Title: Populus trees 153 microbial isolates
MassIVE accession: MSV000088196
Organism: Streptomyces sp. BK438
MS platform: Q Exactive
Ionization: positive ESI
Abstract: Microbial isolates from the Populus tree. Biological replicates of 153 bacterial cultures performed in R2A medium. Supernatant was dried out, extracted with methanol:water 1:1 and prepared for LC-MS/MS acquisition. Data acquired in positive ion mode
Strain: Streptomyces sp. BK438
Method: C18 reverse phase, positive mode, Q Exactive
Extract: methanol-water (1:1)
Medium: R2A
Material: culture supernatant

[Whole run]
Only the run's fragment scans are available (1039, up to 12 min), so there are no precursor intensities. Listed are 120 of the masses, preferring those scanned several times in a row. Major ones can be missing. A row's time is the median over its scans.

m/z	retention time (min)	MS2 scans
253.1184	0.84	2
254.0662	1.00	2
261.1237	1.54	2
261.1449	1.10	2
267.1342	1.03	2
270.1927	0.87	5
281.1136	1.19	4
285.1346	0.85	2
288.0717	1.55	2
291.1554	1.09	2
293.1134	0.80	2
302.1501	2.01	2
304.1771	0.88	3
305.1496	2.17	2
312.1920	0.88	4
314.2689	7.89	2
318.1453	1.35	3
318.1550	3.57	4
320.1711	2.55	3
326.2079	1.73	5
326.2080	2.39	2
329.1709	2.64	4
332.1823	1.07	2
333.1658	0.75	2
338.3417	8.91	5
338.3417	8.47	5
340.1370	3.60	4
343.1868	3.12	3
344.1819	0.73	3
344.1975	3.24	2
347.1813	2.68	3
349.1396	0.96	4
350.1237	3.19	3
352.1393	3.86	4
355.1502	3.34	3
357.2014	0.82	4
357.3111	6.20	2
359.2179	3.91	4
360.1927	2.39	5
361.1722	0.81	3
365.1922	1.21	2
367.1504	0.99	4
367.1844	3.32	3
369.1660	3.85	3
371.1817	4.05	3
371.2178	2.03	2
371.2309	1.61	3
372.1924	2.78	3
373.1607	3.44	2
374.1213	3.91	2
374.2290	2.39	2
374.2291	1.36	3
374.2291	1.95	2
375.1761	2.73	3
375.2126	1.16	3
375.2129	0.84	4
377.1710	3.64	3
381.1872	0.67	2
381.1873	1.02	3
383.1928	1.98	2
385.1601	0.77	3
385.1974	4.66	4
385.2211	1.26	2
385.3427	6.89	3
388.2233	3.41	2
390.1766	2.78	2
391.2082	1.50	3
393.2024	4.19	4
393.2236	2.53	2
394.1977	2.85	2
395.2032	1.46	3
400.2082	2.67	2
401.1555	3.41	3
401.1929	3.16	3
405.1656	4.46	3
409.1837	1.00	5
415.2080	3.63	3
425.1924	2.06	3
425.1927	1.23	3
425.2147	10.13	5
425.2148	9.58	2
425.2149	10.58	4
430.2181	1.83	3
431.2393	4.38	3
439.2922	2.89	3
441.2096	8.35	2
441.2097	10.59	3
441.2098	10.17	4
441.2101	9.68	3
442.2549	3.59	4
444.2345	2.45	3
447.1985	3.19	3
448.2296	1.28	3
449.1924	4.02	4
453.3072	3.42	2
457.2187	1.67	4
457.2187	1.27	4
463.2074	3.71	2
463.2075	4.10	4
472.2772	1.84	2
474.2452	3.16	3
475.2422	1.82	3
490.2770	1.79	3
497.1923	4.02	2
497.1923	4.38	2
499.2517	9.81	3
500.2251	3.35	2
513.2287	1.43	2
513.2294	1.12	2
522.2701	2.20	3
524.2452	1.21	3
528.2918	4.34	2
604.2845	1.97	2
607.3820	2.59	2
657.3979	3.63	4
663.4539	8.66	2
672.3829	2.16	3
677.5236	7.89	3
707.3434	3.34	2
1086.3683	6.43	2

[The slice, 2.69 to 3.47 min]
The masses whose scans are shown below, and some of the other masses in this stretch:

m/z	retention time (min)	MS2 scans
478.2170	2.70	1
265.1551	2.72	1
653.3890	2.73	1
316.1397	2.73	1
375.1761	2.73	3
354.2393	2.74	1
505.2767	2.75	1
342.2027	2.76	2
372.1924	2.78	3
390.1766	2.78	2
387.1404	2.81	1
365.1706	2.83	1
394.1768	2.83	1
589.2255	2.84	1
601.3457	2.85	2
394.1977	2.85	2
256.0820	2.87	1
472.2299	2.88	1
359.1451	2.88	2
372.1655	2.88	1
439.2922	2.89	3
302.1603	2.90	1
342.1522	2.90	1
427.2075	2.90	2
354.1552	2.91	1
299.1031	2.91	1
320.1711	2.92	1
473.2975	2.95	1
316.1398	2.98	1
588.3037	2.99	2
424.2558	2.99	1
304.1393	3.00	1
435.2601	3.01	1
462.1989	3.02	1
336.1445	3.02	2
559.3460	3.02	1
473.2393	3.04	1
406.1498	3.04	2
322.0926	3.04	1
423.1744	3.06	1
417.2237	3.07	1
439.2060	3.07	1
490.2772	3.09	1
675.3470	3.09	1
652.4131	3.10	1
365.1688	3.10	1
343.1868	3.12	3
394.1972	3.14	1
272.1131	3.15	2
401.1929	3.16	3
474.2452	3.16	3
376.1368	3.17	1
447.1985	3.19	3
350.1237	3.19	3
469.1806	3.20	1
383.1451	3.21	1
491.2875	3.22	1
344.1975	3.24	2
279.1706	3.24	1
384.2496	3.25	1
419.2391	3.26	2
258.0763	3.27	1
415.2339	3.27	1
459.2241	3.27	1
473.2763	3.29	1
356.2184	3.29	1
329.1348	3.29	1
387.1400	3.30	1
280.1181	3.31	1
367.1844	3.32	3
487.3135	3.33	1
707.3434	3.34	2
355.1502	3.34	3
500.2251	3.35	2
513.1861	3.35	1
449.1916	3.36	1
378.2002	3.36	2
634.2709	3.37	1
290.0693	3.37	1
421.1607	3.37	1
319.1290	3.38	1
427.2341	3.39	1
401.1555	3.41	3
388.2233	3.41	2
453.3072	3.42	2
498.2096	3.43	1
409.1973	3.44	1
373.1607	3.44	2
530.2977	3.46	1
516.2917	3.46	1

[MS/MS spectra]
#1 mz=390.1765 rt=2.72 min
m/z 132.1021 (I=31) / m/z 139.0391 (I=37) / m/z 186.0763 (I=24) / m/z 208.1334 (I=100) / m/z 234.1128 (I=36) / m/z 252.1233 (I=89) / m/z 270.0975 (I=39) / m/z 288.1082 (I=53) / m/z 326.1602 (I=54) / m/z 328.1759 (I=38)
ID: Ion formula C17H28NO9+; adduct and structure open.
Peak formulas, by exact mass:
  m/z 132.1021 C6H14NO2+
  m/z 139.0391 C7H7O3+
  m/z 186.0763 C8H12NO4+
  m/z 208.1334 C12H18NO2+
  m/z 252.1233 C13H18NO4+
  m/z 270.0975 C12H16NO6+
  m/z 288.1082 C12H18NO7+
  m/z 326.1602 C16H24NO6+ (CH2O2 + H2O lost)
  m/z 328.1759 C16H26NO6+ (CH2O3 lost)

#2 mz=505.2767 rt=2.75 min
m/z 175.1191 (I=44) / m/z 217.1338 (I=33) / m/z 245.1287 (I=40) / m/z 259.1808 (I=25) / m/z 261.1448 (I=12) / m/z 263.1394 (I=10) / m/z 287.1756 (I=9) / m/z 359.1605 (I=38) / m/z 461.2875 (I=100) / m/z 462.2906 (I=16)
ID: Tentative composition C24H37N6O6+.
Peak formulas, by exact mass:
  m/z 175.1191 C6H15N4O2+
  m/z 217.1338 C13H17N2O+
  m/z 245.1287 C14H17N2O2+
  m/z 259.1808 C16H23N2O+
  m/z 261.1448 C11H21N2O5+
  m/z 263.1394 C14H19N2O3+
  m/z 287.1756 C17H23N2O2+
  m/z 359.1605 C19H23N2O5+
  m/z 461.2875 C23H37N6O4+ (CO2 lost)

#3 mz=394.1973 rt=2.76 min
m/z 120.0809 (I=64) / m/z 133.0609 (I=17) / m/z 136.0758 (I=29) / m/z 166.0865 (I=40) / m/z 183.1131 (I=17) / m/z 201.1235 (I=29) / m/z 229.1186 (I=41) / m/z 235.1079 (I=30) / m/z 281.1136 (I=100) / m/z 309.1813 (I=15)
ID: C19H28N3O6+; most likely C19H27N3O6 as [M+H]+. No structure assigned.
Peak formulas, by exact mass:
  m/z 133.0609 C4H9N2O3+
  m/z 136.0758 C8H10NO+
  m/z 166.0865 C9H12NO2+
  m/z 183.1131 C9H15N2O2+
  m/z 201.1235 C9H17N2O3+
  m/z 229.1186 C10H17N2O4+
  m/z 235.1079 C12H15N2O3+
  m/z 281.1136 C13H17N2O5+
  m/z 309.1813 C16H25N2O4+ (C3H3NO2 lost)

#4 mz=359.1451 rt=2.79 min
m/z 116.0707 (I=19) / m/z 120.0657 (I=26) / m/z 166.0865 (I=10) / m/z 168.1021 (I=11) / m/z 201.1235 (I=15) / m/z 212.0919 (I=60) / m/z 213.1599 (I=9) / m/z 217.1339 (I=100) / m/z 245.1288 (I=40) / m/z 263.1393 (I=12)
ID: Tentative composition C15H23N2O8+.
Peak formulas, by exact mass:
  m/z 116.0707 C5H10NO2+
  m/z 166.0865 C9H12NO2+
  m/z 168.1021 C9H14NO2+
  m/z 201.1235 C9H17N2O3+
  m/z 212.0919 C10H14NO4+
  m/z 213.1599 C11H21N2O2+
  m/z 217.1339 C13H17N2O+
  m/z 245.1288 C14H17N2O2+
  m/z 263.1393 C14H19N2O3+ (CH4O5 lost)

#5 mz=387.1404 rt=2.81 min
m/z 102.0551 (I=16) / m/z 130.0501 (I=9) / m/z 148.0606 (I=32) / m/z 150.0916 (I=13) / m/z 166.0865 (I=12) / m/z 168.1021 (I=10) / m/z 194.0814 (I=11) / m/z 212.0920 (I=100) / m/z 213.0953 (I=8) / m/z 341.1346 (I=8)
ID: C16H23N2O9+; most likely C16H22N2O9 as [M+H]+. No structure assigned.
Peak formulas, by exact mass:
  m/z 102.0551 C4H8NO2+
  m/z 130.0501 C5H8NO3+
  m/z 148.0606 C5H10NO4+
  m/z 150.0916 C9H12NO+
  m/z 166.0865 C9H12NO2+
  m/z 168.1021 C9H14NO2+
  m/z 194.0814 C10H12NO3+
  m/z 212.0920 C10H14NO4+
  m/z 341.1346 C15H21N2O7+ (CH2O2 lost)

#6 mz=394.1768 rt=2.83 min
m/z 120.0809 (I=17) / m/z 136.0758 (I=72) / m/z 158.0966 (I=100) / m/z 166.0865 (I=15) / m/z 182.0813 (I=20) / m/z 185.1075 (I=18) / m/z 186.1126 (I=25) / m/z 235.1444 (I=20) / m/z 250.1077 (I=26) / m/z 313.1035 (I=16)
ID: C22H24N3O4+; most likely C22H23N3O4 as [M+H]+. No structure assigned.
Peak formulas, by exact mass:
  m/z 136.0758 C8H10NO+
  m/z 158.0966 C11H12N+
  m/z 166.0865 C9H12NO2+
  m/z 182.0813 C9H12NO3+
  m/z 185.1075 C12H13N2+
  m/z 186.1126 C9H16NO3+
  m/z 235.1444 C13H19N2O2+
  m/z 250.1077 C13H16NO4+

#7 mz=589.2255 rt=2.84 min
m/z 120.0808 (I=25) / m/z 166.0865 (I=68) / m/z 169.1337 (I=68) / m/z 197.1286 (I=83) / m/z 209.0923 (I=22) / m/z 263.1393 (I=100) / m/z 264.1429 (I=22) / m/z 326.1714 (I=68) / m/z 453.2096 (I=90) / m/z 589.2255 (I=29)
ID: C26H33N6O10+; most likely C26H32N6O10 as [M+H]+. No structure assigned. Likely class: Carboxylic acids and derivatives. A better scan would help confirm this.
Peak formulas, by exact mass:
  m/z 166.0865 C9H12NO2+
  m/z 169.1337 C9H17N2O+
  m/z 197.1286 C10H17N2O2+
  m/z 209.0923 C10H13N2O3+
  m/z 263.1393 C14H19N2O3+
  m/z 326.1714 C15H24N3O5+
  m/z 453.2096 C19H29N6O7+
  m/z 589.2255 C26H33N6O10+ precursor

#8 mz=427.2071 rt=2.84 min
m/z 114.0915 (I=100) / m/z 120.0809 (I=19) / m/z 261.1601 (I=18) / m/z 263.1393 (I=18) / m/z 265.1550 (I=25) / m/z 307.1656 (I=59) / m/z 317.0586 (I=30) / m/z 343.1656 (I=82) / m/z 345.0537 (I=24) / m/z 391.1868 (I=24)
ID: C20H31N2O8+; most likely C20H30N2O8 as [M+H]+. No structure assigned.
Peak formulas, by exact mass:
  m/z 114.0915 C6H12NO+
  m/z 261.1601 C15H21N2O2+
  m/z 263.1393 C14H19N2O3+
  m/z 265.1550 C14H21N2O3+
  m/z 307.1656 C16H23N2O4+
  m/z 343.1656 C19H23N2O4+
  m/z 391.1868 C20H27N2O6+ (2 H2O lost)

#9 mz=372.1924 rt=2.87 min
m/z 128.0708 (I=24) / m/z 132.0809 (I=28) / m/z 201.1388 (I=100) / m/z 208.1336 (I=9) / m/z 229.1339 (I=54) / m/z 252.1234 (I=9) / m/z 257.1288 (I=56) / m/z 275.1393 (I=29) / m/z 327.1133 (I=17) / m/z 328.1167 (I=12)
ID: C20H26N3O4+; most likely C20H25N3O4 as [M+H]+. No structure assigned.
Peak formulas, by exact mass:
  m/z 128.0708 C6H10NO2+
  m/z 132.0809 C9H10N+
  m/z 201.1388 C13H17N2+
  m/z 208.1336 C12H18NO2+
  m/z 229.1339 C14H17N2O+
  m/z 252.1234 C13H18NO4+
  m/z 257.1288 C15H17N2O2+
  m/z 275.1393 C15H19N2O3+ (C5H7NO lost)

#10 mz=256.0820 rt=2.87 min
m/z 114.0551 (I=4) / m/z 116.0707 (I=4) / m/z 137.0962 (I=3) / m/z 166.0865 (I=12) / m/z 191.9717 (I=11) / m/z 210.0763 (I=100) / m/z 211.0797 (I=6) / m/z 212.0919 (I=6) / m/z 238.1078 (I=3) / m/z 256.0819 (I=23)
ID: C11H14NO6+; most likely C11H13NO6 as [M+H]+. No structure assigned.
Peak formulas, by exact mass:
  m/z 114.0551 C5H8NO2+
  m/z 166.0865 C9H12NO2+ (C2H2O4 lost)
  m/z 210.0763 C10H12NO4+ (CH2O2 lost)
  m/z 212.0919 C10H14NO4+ (CO2 lost)
  m/z 256.0819 C11H14NO6+ precursor

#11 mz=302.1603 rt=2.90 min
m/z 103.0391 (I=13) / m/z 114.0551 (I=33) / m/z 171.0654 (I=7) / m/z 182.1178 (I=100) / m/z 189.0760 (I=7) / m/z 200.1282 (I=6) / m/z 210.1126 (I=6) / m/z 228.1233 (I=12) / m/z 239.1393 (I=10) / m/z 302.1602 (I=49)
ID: Ion formula C14H24NO6+; adduct and structure open.
Peak formulas, by exact mass:
  m/z 103.0391 C4H7O3+
  m/z 114.0551 C5H8NO2+
  m/z 171.0654 C8H11O4+
  m/z 182.1178 C10H16NO2+
  m/z 189.0760 C8H13O5+
  m/z 200.1282 C10H18NO3+
  m/z 210.1126 C11H16NO3+ (C3H8O3 lost)
  m/z 228.1233 C11H18NO4+ (C3H6O2 lost)
  m/z 302.1602 C14H24NO6+ precursor

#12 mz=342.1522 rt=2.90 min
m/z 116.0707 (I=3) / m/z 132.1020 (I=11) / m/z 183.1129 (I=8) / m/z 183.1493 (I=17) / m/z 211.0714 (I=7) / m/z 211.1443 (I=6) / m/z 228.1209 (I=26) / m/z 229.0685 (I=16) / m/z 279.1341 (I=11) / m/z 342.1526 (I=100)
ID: C14H25NNaO7+; most likely C14H25NO7 as [M+Na]+. No structure assigned. Another ion of the same compound would help confirm this.
Peak formulas, by exact mass:
  m/z 116.0707 C5H10NO2+
  m/z 132.1020 C6H14NO2+
  m/z 228.1209 C9H19NNaO4+
  m/z 229.0685 C8H14NaO6+
  m/z 342.1526 C14H25NNaO7+ precursor

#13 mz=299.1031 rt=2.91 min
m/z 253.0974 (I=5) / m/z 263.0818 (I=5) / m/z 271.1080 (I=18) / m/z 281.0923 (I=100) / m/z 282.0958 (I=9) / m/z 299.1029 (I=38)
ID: C16H15N2O4+; most likely C16H14N2O4 as [M+H]+. No structure assigned.
Ranked candidates for C16H14N2O4 [M+H]+:
  O=C(O)CCCc1nc(C(=O)O)cc2c1[nH]c1ccccc12 (in silico): 0.17
  not listed: 0.83
Peak formulas, by exact mass:
  m/z 253.0974 C15H13N2O2+ (CH2O2 lost)
  m/z 263.0818 C16H11N2O2+ (2 H2O lost)
  m/z 271.1080 C15H15N2O3+ (CO lost)
  m/z 281.0923 C16H13N2O3+ (H2O lost)
  m/z 299.1029 C16H15N2O4+ precursor

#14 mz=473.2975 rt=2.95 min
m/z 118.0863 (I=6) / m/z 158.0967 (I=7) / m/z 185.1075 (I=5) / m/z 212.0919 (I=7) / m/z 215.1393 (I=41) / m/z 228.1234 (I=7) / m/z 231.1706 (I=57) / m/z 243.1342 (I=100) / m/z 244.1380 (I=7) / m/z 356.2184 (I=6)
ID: C22H41N4O7+; most likely C22H40N4O7 as [M+H]+. No structure assigned.
Peak formulas, by exact mass:
  m/z 118.0863 C5H12NO2+
  m/z 158.0967 C11H12N+
  m/z 185.1075 C12H13N2+
  m/z 212.0919 C10H14NO4+
  m/z 215.1393 C10H19N2O3+
  m/z 228.1234 C11H18NO4+
  m/z 231.1706 C11H23N2O3+
  m/z 243.1342 C11H19N2O4+
  m/z 356.2184 C17H30N3O5+

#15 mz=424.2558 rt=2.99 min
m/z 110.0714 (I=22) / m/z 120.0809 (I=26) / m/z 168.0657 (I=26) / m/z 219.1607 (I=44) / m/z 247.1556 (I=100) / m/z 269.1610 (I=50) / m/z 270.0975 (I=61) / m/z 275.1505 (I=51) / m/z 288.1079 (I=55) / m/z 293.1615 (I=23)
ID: C20H34N5O5+; most likely C20H33N5O5 as [M+H]+. No structure assigned.
Peak formulas, by exact mass:
  m/z 110.0714 C5H8N3+
  m/z 168.0657 C8H10NO3+
  m/z 219.1607 C12H19N4+
  m/z 247.1556 C13H19N4O+
  m/z 269.1610 C12H21N4O3+
  m/z 275.1505 C14H19N4O2+
  m/z 293.1615 C14H21N4O3+

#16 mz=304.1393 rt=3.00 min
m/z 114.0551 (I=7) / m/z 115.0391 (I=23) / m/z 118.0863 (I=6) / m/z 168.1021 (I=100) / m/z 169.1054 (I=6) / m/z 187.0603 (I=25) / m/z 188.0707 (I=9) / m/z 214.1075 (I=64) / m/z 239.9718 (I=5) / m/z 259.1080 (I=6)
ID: C13H22NO7+; most likely C13H21NO7 as [M+H]+. No structure assigned.
Ranked candidates for C13H21NO7 [M+H]+:
  CC(OC(=O)CCCC(=O)NC(C(=O)O)C(C)C)C(=O)O (in silico): 0.12
  not listed: 0.88
Peak formulas, by exact mass:
  m/z 114.0551 C5H8NO2+
  m/z 115.0391 C5H7O3+
  m/z 118.0863 C5H12NO2+
  m/z 168.1021 C9H14NO2+
  m/z 187.0603 C8H11O5+
  m/z 188.0707 C11H10NO2+
  m/z 214.1075 C10H16NO4+ (C3H6O3 lost)

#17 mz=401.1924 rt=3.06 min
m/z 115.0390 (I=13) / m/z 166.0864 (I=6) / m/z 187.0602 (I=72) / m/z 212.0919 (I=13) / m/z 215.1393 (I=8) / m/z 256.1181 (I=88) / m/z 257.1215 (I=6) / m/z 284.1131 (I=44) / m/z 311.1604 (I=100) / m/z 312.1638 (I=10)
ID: C18H29N2O8+; most likely C18H28N2O8 as [M+H]+. No structure assigned. Likely class: Carboxylic acids and derivatives.
Peak formulas, by exact mass:
  m/z 115.0390 C5H7O3+
  m/z 166.0864 C9H12NO2+
  m/z 187.0602 C8H11O5+
  m/z 212.0919 C10H14NO4+
  m/z 215.1393 C10H19N2O3+
  m/z 256.1181 C12H18NO5+
  m/z 284.1131 C13H18NO6+
  m/z 311.1604 C15H23N2O5+ (C3H6O3 lost)

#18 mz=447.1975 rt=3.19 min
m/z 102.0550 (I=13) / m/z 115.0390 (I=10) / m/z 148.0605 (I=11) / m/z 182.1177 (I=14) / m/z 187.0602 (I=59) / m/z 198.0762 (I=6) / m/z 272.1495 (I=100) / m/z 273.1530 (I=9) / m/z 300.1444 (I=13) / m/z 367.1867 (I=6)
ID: Formula candidates: C19H31N2O10+, score 0.79. Under C19H31N2O10+: assigned product ions: 367.1867 C18H27N2O6+, 300.1444 C14H22NO6+, 272.1495 C13H22NO5+, 198.0762 C9H12NO4+, 187.0602 C8H11O5+, 182.1177 C10H16NO2+, 148.0605 C5H10NO4+, 115.0390 C5H7O3+, 102.0550 C4H8NO2+.

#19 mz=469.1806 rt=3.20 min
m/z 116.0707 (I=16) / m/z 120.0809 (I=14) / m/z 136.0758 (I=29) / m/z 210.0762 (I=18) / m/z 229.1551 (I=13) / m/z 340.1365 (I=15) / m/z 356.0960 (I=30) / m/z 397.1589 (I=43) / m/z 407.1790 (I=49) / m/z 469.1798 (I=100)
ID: Small ions: 136.0758 C8H10NO+, 116.0707 C5H10NO2+. Often a marker: 136.0758 (tyrosine immonium); isomers are possible.

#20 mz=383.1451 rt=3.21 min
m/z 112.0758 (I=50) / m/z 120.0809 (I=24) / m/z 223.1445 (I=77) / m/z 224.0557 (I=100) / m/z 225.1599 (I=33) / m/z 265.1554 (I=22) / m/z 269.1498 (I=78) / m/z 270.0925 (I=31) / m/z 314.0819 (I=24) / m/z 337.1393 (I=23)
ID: Tentative composition C17H23N2O8+.
Peak formulas, by exact mass:
  m/z 112.0758 C6H10NO+
  m/z 223.1445 C12H19N2O2+
  m/z 224.0557 C10H10NO5+
  m/z 265.1554 C14H21N2O3+
  m/z 269.1498 C13H21N2O4+
  m/z 337.1393 C16H21N2O6+ (CH2O2 lost)

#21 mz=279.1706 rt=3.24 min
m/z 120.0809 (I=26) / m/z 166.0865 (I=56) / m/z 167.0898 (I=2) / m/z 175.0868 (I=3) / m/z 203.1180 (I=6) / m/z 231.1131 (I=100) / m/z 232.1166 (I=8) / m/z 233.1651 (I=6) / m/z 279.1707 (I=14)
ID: Ion formula C15H23N2O3+; adduct and structure open.
Peak formulas, by exact mass:
  m/z 166.0865 C9H12NO2+
  m/z 203.1180 C12H15N2O+ (C3H8O2 lost)
  m/z 231.1131 C13H15N2O2+
  m/z 233.1651 C14H21N2O+ (CH2O2 lost)
  m/z 279.1707 C15H23N2O3+ precursor

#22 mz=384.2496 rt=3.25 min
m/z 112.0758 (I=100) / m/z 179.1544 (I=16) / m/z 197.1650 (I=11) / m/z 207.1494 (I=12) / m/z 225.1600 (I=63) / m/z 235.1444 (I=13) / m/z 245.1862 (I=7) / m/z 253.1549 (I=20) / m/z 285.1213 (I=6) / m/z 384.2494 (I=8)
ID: C19H34N3O5+; most likely C19H33N3O5 as [M+H]+. No structure assigned. Likely class: Carboxylic acids and derivatives.
Peak formulas, by exact mass:
  m/z 112.0758 C6H10NO+
  m/z 179.1544 C11H19N2+
  m/z 197.1650 C11H21N2O+
  m/z 207.1494 C12H19N2O+
  m/z 225.1600 C12H21N2O2+
  m/z 235.1444 C13H19N2O2+
  m/z 245.1862 C12H25N2O3+
  m/z 253.1549 C13H21N2O3+
  m/z 384.2494 C19H34N3O5+ precursor

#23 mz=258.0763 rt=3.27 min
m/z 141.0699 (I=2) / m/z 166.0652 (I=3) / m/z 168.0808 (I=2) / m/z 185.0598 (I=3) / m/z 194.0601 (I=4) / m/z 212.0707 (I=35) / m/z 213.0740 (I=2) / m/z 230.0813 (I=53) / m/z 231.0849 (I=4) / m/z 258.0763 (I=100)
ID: C14H12NO4+; most likely C14H11NO4 as [M+H]+. No structure assigned.
Peak formulas, by exact mass:
  m/z 166.0652 C12H8N+ (C2H4O4 lost)
  m/z 185.0598 C12H9O2+ (C2H3NO2 lost)
  m/z 194.0601 C13H8NO+ (CH2O2 + H2O lost)
  m/z 212.0707 C13H10NO2+ (CH2O2 lost)
  m/z 230.0813 C13H12NO3+ (CO lost)
  m/z 258.0763 C14H12NO4+ precursor

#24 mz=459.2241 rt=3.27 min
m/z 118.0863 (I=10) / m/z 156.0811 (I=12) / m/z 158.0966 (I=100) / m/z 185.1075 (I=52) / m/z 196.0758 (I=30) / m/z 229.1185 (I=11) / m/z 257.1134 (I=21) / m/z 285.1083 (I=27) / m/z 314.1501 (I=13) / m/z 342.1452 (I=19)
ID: C23H31N4O6+; most likely C23H30N4O6 as [M+H]+. No structure assigned.
Peak formulas, by exact mass:
  m/z 118.0863 C5H12NO2+
  m/z 156.0811 C11H10N+
  m/z 158.0966 C11H12N+
  m/z 185.1075 C12H13N2+
  m/z 196.0758 C13H10NO+
  m/z 229.1185 C10H17N2O4+
  m/z 257.1134 C11H17N2O5+
  m/z 285.1083 C12H17N2O6+
  m/z 314.1501 C17H20N3O3+
  m/z 342.1452 C18H20N3O4+

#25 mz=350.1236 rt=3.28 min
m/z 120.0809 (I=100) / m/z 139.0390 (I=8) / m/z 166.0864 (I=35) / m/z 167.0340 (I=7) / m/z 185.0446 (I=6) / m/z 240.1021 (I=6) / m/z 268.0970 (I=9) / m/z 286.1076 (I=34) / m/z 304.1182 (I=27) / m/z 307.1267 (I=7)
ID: C17H20NO7+; most likely C17H19NO7 as [M+H]+. No structure assigned.
Peak formulas, by exact mass:
  m/z 139.0390 C7H7O3+
  m/z 166.0864 C9H12NO2+
  m/z 167.0340 C8H7O4+
  m/z 185.0446 C8H9O5+
  m/z 240.1021 C15H14NO2+
  m/z 268.0970 C16H14NO3+
  m/z 286.1076 C16H16NO4+ (CH2O2 + H2O lost)
  m/z 304.1182 C16H18NO5+ (CH2O2 lost)

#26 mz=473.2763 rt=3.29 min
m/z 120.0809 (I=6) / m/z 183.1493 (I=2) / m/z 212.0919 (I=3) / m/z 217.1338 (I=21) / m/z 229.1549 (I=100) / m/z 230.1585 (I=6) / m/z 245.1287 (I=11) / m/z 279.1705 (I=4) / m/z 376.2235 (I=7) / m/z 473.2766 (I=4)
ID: C25H37N4O5+; most likely C25H36N4O5 as [M+H]+. No structure assigned.
Ranked candidates for C25H36N4O5 [M+H]+:
  CCC(C)C(NC(=O)C1CCCN1C(=O)C(Cc1ccccc1)NC(=O)C1CCCN1)C(=O)O (in silico): 0.19
  CC(C)CC(NC(=O)C1CCCN1C(=O)C(Cc1ccccc1)NC(=O)C1CCCN1)C(=O)O (in silico): 0.03
  not listed: 0.78
Peak formulas, by exact mass:
  m/z 217.1338 C13H17N2O+
  m/z 229.1549 C11H21N2O3+
  m/z 245.1287 C14H17N2O2+
  m/z 376.2235 C20H30N3O4+ (C5H7NO lost)
  m/z 473.2766 C25H37N4O5+ precursor

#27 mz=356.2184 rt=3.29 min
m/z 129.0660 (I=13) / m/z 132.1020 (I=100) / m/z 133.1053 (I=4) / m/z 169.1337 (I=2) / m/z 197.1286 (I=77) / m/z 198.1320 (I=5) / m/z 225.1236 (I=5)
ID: C17H30N3O5+; most likely C17H29N3O5 as [M+H]+. No structure assigned.
Peak formulas, by exact mass:
  m/z 129.0660 C5H9N2O2+
  m/z 132.1020 C6H14NO2+
  m/z 197.1286 C10H17N2O2+
  m/z 225.1236 C11H17N2O3+

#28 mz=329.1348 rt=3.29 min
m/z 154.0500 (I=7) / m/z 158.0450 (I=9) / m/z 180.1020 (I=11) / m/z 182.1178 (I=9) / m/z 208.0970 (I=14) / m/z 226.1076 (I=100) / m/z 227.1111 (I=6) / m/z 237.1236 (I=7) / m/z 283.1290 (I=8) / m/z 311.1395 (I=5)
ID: C14H21N2O7+; most likely C14H20N2O7 as [M+H]+. No structure assigned.
Peak formulas, by exact mass:
  m/z 154.0500 C7H8NO3+
  m/z 158.0450 C6H8NO4+
  m/z 180.1020 C10H14NO2+
  m/z 182.1178 C10H16NO2+
  m/z 208.0970 C11H14NO3+
  m/z 226.1076 C11H16NO4+
  m/z 237.1236 C12H17N2O3+ (C2H4O4 lost)
  m/z 283.1290 C13H19N2O5+ (CH2O2 lost)

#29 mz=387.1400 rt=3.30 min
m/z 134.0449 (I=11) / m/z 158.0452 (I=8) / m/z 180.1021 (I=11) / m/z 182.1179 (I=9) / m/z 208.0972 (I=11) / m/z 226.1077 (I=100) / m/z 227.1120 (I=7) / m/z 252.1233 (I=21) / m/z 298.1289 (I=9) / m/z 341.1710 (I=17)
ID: Formula only (level 4): C16H22N2O9, [M+H]+.
Peak formulas, by exact mass:
  m/z 134.0449 C4H8NO4+
  m/z 158.0452 C6H8NO4+
  m/z 180.1021 C10H14NO2+
  m/z 182.1179 C10H16NO2+
  m/z 208.0972 C11H14NO3+
  m/z 226.1077 C11H16NO4+
  m/z 252.1233 C13H18NO4+
  m/z 298.1289 C14H20NO6+ (C2H3NO3 lost)

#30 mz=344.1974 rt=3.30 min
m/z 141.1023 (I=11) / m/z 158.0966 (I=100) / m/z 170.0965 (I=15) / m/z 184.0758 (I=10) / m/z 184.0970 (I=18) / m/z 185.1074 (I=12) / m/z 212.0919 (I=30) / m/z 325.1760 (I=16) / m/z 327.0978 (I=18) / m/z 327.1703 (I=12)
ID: C19H26N3O3+; most likely C19H25N3O3 as [M+H]+. No structure assigned.
Peak formulas, by exact mass:
  m/z 141.1023 C7H13N2O+
  m/z 158.0966 C11H12N+
  m/z 170.0965 C12H12N+
  m/z 184.0758 C12H10NO+
  m/z 184.0970 C9H14NO3+
  m/z 185.1074 C12H13N2+
  m/z 327.1703 C19H23N2O3+ (NH3 lost)

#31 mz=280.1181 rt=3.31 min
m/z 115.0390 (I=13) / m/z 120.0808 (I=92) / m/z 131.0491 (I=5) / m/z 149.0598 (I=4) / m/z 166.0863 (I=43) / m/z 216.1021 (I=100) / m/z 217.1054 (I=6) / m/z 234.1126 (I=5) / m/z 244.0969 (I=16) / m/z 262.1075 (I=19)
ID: C14H18NO5+; most likely C14H17NO5 as [M+H]+. No structure assigned. Likely class: Carboxylic acids and derivatives.
Ranked candidates for C14H17NO5 [M+H]+:
  5-[[(1S)-1-carboxy-2-phenylethyl]amino]-5-oxopentanoic acid, O=C(O)CCCC(=O)NC(Cc1ccccc1)C(=O)O: 0.14
  CC(CC(=O)NC(Cc1ccccc1)C(=O)O)C(=O)O (in silico): 0.04
  CC(CC(=O)O)C(=O)NC(Cc1ccccc1)C(=O)O (in silico): 0.04
  not listed: 0.78
Peak formulas, by exact mass:
  m/z 115.0390 C5H7O3+
  m/z 131.0491 C9H7O+
  m/z 166.0863 C9H12NO2+
  m/z 216.1021 C13H14NO2+ (CH2O2 + H2O lost)
  m/z 234.1126 C13H16NO3+ (CH2O2 lost)
  m/z 244.0969 C14H14NO3+ (2 H2O lost)
  m/z 262.1075 C14H16NO4+ (H2O lost)

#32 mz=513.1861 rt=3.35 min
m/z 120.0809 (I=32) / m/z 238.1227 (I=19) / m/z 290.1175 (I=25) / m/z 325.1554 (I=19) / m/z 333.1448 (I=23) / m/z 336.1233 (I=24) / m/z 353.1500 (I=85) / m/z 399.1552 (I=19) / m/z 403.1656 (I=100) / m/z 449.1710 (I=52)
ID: C26H29N2O9+; most likely C26H28N2O9 as [M+H]+. No structure assigned. Likely class: Carboxylic acids and derivatives.
Peak formulas, by exact mass:
  m/z 238.1227 C16H16NO+
  m/z 290.1175 C19H16NO2+
  m/z 325.1554 C19H21N2O3+
  m/z 333.1448 C17H21N2O5+
  m/z 336.1233 C20H18NO4+
  m/z 353.1500 C20H21N2O4+
  m/z 399.1552 C21H23N2O6+
  m/z 403.1656 C24H23N2O4+
  m/z 449.1710 C25H25N2O6+ (CH2O2 + H2O lost)

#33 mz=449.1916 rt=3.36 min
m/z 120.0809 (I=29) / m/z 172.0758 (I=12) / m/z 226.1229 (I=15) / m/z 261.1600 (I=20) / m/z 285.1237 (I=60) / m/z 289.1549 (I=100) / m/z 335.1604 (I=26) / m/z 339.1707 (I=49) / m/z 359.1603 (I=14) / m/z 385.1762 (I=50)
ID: C22H29N2O8+; most likely C22H28N2O8 as [M+H]+. No structure assigned.
Peak formulas, by exact mass:
  m/z 172.0758 C11H10NO+
  m/z 226.1229 C15H16NO+
  m/z 261.1600 C15H21N2O2+
  m/z 285.1237 C16H17N2O3+
  m/z 289.1549 C16H21N2O3+
  m/z 335.1604 C17H23N2O5+
  m/z 339.1707 C20H23N2O3+
  m/z 359.1603 C19H23N2O5+ (C3H6O3 lost)
  m/z 385.1762 C21H25N2O5+ (CH2O2 + H2O lost)

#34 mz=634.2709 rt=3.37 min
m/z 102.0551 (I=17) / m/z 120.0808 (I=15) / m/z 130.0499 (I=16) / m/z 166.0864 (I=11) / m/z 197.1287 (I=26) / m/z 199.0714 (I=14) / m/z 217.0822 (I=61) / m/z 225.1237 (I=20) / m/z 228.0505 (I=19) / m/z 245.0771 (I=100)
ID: C29H40N5O11+; most likely C29H39N5O11 as [M+H]+. No structure assigned.
Peak formulas, by exact mass:
  m/z 102.0551 C4H8NO2+
  m/z 130.0499 C5H8NO3+
  m/z 166.0864 C9H12NO2+
  m/z 197.1287 C10H17N2O2+
  m/z 199.0714 C8H11N2O4+
  m/z 217.0822 C8H13N2O5+
  m/z 225.1237 C11H17N2O3+
  m/z 228.0505 C9H10NO6+
  m/z 245.0771 C9H13N2O6+

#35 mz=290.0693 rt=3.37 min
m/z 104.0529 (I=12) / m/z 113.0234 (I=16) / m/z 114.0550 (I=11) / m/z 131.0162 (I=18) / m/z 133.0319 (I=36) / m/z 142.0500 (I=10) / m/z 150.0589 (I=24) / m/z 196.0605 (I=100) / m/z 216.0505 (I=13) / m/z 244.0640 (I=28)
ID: C11H16NO6S+; most likely C11H15NO6S as [M+H]+. No structure assigned.
Peak formulas, by exact mass:
  m/z 104.0529 C4H10NS+
  m/z 113.0234 C5H5O3+
  m/z 114.0550 C5H8NO2+
  m/z 131.0162 C5H7O2S+
  m/z 133.0319 C5H9O2S+
  m/z 142.0500 C6H8NO3+
  m/z 150.0589 C5H12NO2S+
  m/z 196.0605 C9H10NO4+ (C2H6O2S lost)
  m/z 216.0505 C8H10NO6+ (C3H6S lost)
  m/z 244.0640 C10H14NO4S+ (CH2O2 lost)

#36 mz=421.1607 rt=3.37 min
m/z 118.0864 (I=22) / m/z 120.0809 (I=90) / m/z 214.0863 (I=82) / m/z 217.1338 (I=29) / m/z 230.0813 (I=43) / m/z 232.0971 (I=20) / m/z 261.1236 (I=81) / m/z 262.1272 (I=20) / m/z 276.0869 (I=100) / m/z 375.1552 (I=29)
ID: C20H25N2O8+; most likely C20H24N2O8 as [M+H]+. No structure assigned.
Peak formulas, by exact mass:
  m/z 118.0864 C5H12NO2+
  m/z 214.0863 C13H12NO2+
  m/z 217.1338 C13H17N2O+
  m/z 230.0813 C13H12NO3+
  m/z 232.0971 C13H14NO3+
  m/z 261.1236 C14H17N2O3+
  m/z 276.0869 C14H14NO5+
  m/z 375.1552 C19H23N2O6+ (CH2O2 lost)

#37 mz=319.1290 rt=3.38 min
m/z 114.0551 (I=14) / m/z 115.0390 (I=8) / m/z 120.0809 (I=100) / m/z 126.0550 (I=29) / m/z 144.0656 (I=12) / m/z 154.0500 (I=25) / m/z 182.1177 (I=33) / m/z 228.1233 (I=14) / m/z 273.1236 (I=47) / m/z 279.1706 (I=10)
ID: C16H19N2O5+; most likely C16H18N2O5 as [M+H]+. No structure assigned.
Peak formulas, by exact mass:
  m/z 114.0551 C5H8NO2+
  m/z 115.0390 C5H7O3+
  m/z 126.0550 C6H8NO2+
  m/z 144.0656 C6H10NO3+
  m/z 154.0500 C7H8NO3+
  m/z 182.1177 C10H16NO2+
  m/z 273.1236 C15H17N2O3+ (CH2O2 lost)

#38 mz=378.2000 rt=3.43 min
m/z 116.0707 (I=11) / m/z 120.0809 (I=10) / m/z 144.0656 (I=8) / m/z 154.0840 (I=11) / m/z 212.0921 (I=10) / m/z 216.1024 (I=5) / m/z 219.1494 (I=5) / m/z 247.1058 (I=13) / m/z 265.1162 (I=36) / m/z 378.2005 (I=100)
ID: Comes out with scan 27, and together they fit one molecule, C17H29N3O5, as [M+H]+ there and [M+Na]+ here. So this ion is probably C17H29N3NaO5+.
Peak formulas, by exact mass:
  m/z 116.0707 C5H10NO2+
  m/z 144.0656 C6H10NO3+
  m/z 154.0840 C6H13NNaO2+
  m/z 212.0921 C10H14NO4+
  m/z 219.1494 C13H19N2O+
  m/z 247.1058 C11H16N2NaO3+
  m/z 265.1162 C11H18N2NaO4+
  m/z 378.2005 C17H29N3NaO5+ precursor

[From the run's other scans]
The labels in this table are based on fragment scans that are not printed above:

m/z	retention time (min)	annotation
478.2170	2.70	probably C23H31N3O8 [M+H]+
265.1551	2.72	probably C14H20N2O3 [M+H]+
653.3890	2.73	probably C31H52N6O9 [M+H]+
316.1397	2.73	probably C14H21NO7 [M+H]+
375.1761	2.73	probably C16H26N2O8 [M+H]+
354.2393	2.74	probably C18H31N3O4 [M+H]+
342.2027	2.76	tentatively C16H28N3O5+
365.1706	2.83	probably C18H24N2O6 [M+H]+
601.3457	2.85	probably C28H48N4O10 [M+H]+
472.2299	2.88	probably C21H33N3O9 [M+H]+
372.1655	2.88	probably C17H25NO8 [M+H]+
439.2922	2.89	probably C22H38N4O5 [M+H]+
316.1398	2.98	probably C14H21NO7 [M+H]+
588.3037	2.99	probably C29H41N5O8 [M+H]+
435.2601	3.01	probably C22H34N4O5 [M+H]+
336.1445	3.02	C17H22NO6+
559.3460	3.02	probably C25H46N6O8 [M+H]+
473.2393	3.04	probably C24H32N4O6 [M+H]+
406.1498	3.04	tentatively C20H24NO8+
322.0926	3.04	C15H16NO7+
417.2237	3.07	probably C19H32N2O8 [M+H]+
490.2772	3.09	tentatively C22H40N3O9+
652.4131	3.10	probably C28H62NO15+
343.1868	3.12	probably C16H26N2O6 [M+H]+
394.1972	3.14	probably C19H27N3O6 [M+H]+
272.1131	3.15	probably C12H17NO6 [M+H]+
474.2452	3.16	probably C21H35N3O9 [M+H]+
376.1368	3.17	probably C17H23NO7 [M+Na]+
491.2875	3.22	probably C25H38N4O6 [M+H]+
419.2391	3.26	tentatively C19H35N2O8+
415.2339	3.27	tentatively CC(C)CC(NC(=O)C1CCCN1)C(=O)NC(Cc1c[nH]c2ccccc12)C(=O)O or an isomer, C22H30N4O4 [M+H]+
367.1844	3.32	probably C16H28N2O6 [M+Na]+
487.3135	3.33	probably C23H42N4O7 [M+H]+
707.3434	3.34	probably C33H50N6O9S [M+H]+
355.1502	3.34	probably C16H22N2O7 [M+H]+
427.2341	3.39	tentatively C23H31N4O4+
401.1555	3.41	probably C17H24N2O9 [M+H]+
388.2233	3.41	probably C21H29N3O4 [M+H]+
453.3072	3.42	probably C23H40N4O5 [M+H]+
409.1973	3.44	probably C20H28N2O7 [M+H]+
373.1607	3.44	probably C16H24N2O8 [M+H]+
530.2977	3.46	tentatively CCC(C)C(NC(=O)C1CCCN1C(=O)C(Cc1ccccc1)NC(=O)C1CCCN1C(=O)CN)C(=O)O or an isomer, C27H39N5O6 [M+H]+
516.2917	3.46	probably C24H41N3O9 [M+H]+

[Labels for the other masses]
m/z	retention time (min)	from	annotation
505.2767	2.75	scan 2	tentatively C24H37N6O6+
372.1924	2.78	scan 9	probably C20H25N3O4 [M+H]+
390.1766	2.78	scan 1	C17H28NO9+
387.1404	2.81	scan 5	probably C16H22N2O9 [M+H]+
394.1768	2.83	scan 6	probably C22H23N3O4 [M+H]+
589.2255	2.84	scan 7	probably C26H32N6O10 [M+H]+
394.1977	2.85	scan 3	probably C19H27N3O6 [M+H]+
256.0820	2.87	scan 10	probably C11H13NO6 [M+H]+
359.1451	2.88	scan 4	tentatively C15H23N2O8+
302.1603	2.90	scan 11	C14H24NO6+
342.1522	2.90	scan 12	probably C14H25NO7 [M+Na]+
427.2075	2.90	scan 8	probably C20H30N2O8 [M+H]+
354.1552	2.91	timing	probably [M+H-H2O]+ of the molecule that gives 372.1655 (C17H25NO8)
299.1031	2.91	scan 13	probably C16H14N2O4 [M+H]+
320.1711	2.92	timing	probably [M+H]+ of the molecule that gives 342.1522 (C14H25NO7)
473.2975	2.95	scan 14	probably C22H40N4O7 [M+H]+
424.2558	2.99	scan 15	probably C20H33N5O5 [M+H]+
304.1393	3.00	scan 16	probably C13H21NO7 [M+H]+
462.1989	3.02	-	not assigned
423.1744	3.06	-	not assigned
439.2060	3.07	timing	probably [M+Na]+ of the molecule that gives 417.2237 (C19H32N2O8)
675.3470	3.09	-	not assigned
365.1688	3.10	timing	probably [M+Na]+ of the molecule that gives 343.1868 (C16H26N2O6)
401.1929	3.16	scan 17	probably C18H28N2O8 [M+H]+
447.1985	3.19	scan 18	not assigned
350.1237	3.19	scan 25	probably C17H19NO7 [M+H]+
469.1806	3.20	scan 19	not assigned
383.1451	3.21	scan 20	tentatively C17H23N2O8+
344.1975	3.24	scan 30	probably C19H25N3O3 [M+H]+
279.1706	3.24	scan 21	C15H23N2O3+
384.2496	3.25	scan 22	probably C19H33N3O5 [M+H]+
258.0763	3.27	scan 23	probably C14H11NO4 [M+H]+
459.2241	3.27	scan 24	probably C23H30N4O6 [M+H]+
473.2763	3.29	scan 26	probably C25H36N4O5 [M+H]+
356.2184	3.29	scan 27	probably C17H29N3O5 [M+H]+
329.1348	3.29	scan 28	probably C14H20N2O7 [M+H]+
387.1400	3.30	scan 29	probably C16H22N2O9 [M+H]+
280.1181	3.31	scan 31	probably C14H17NO5 [M+H]+
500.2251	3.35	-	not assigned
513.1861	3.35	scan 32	probably C26H28N2O9 [M+H]+
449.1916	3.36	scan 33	probably C22H28N2O8 [M+H]+
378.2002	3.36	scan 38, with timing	probably [M+Na]+ of the molecule that gives 356.2184 (C17H29N3O5)
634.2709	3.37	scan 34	probably C29H39N5O11 [M+H]+
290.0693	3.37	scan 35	probably C11H15NO6S [M+H]+
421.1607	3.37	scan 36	probably C20H24N2O8 [M+H]+
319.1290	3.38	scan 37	probably C16H18N2O5 [M+H]+
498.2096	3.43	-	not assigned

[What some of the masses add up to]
- At 2.88 min, 2 masses probably come from one molecule, C17H25NO8: 372.1655 [M+H]+ and 354.1552 [M+H-H2O]+.
- At 2.90 min, 2 masses probably come from one molecule, C14H25NO7: 342.1522 [M+Na]+ and 320.1711 [M+H]+.
- At 3.07 min, 2 masses probably come from one molecule, C19H32N2O8: 417.2237 [M+H]+ and 439.2060 [M+Na]+.
- At 3.12 min, 2 masses probably come from one molecule, C16H26N2O6: 343.1868 [M+H]+ and 365.1688 [M+Na]+.
- At 3.29 min, 2 masses probably come from one molecule, C17H29N3O5: 356.2184 [M+H]+ and 378.2002 [M+Na]+.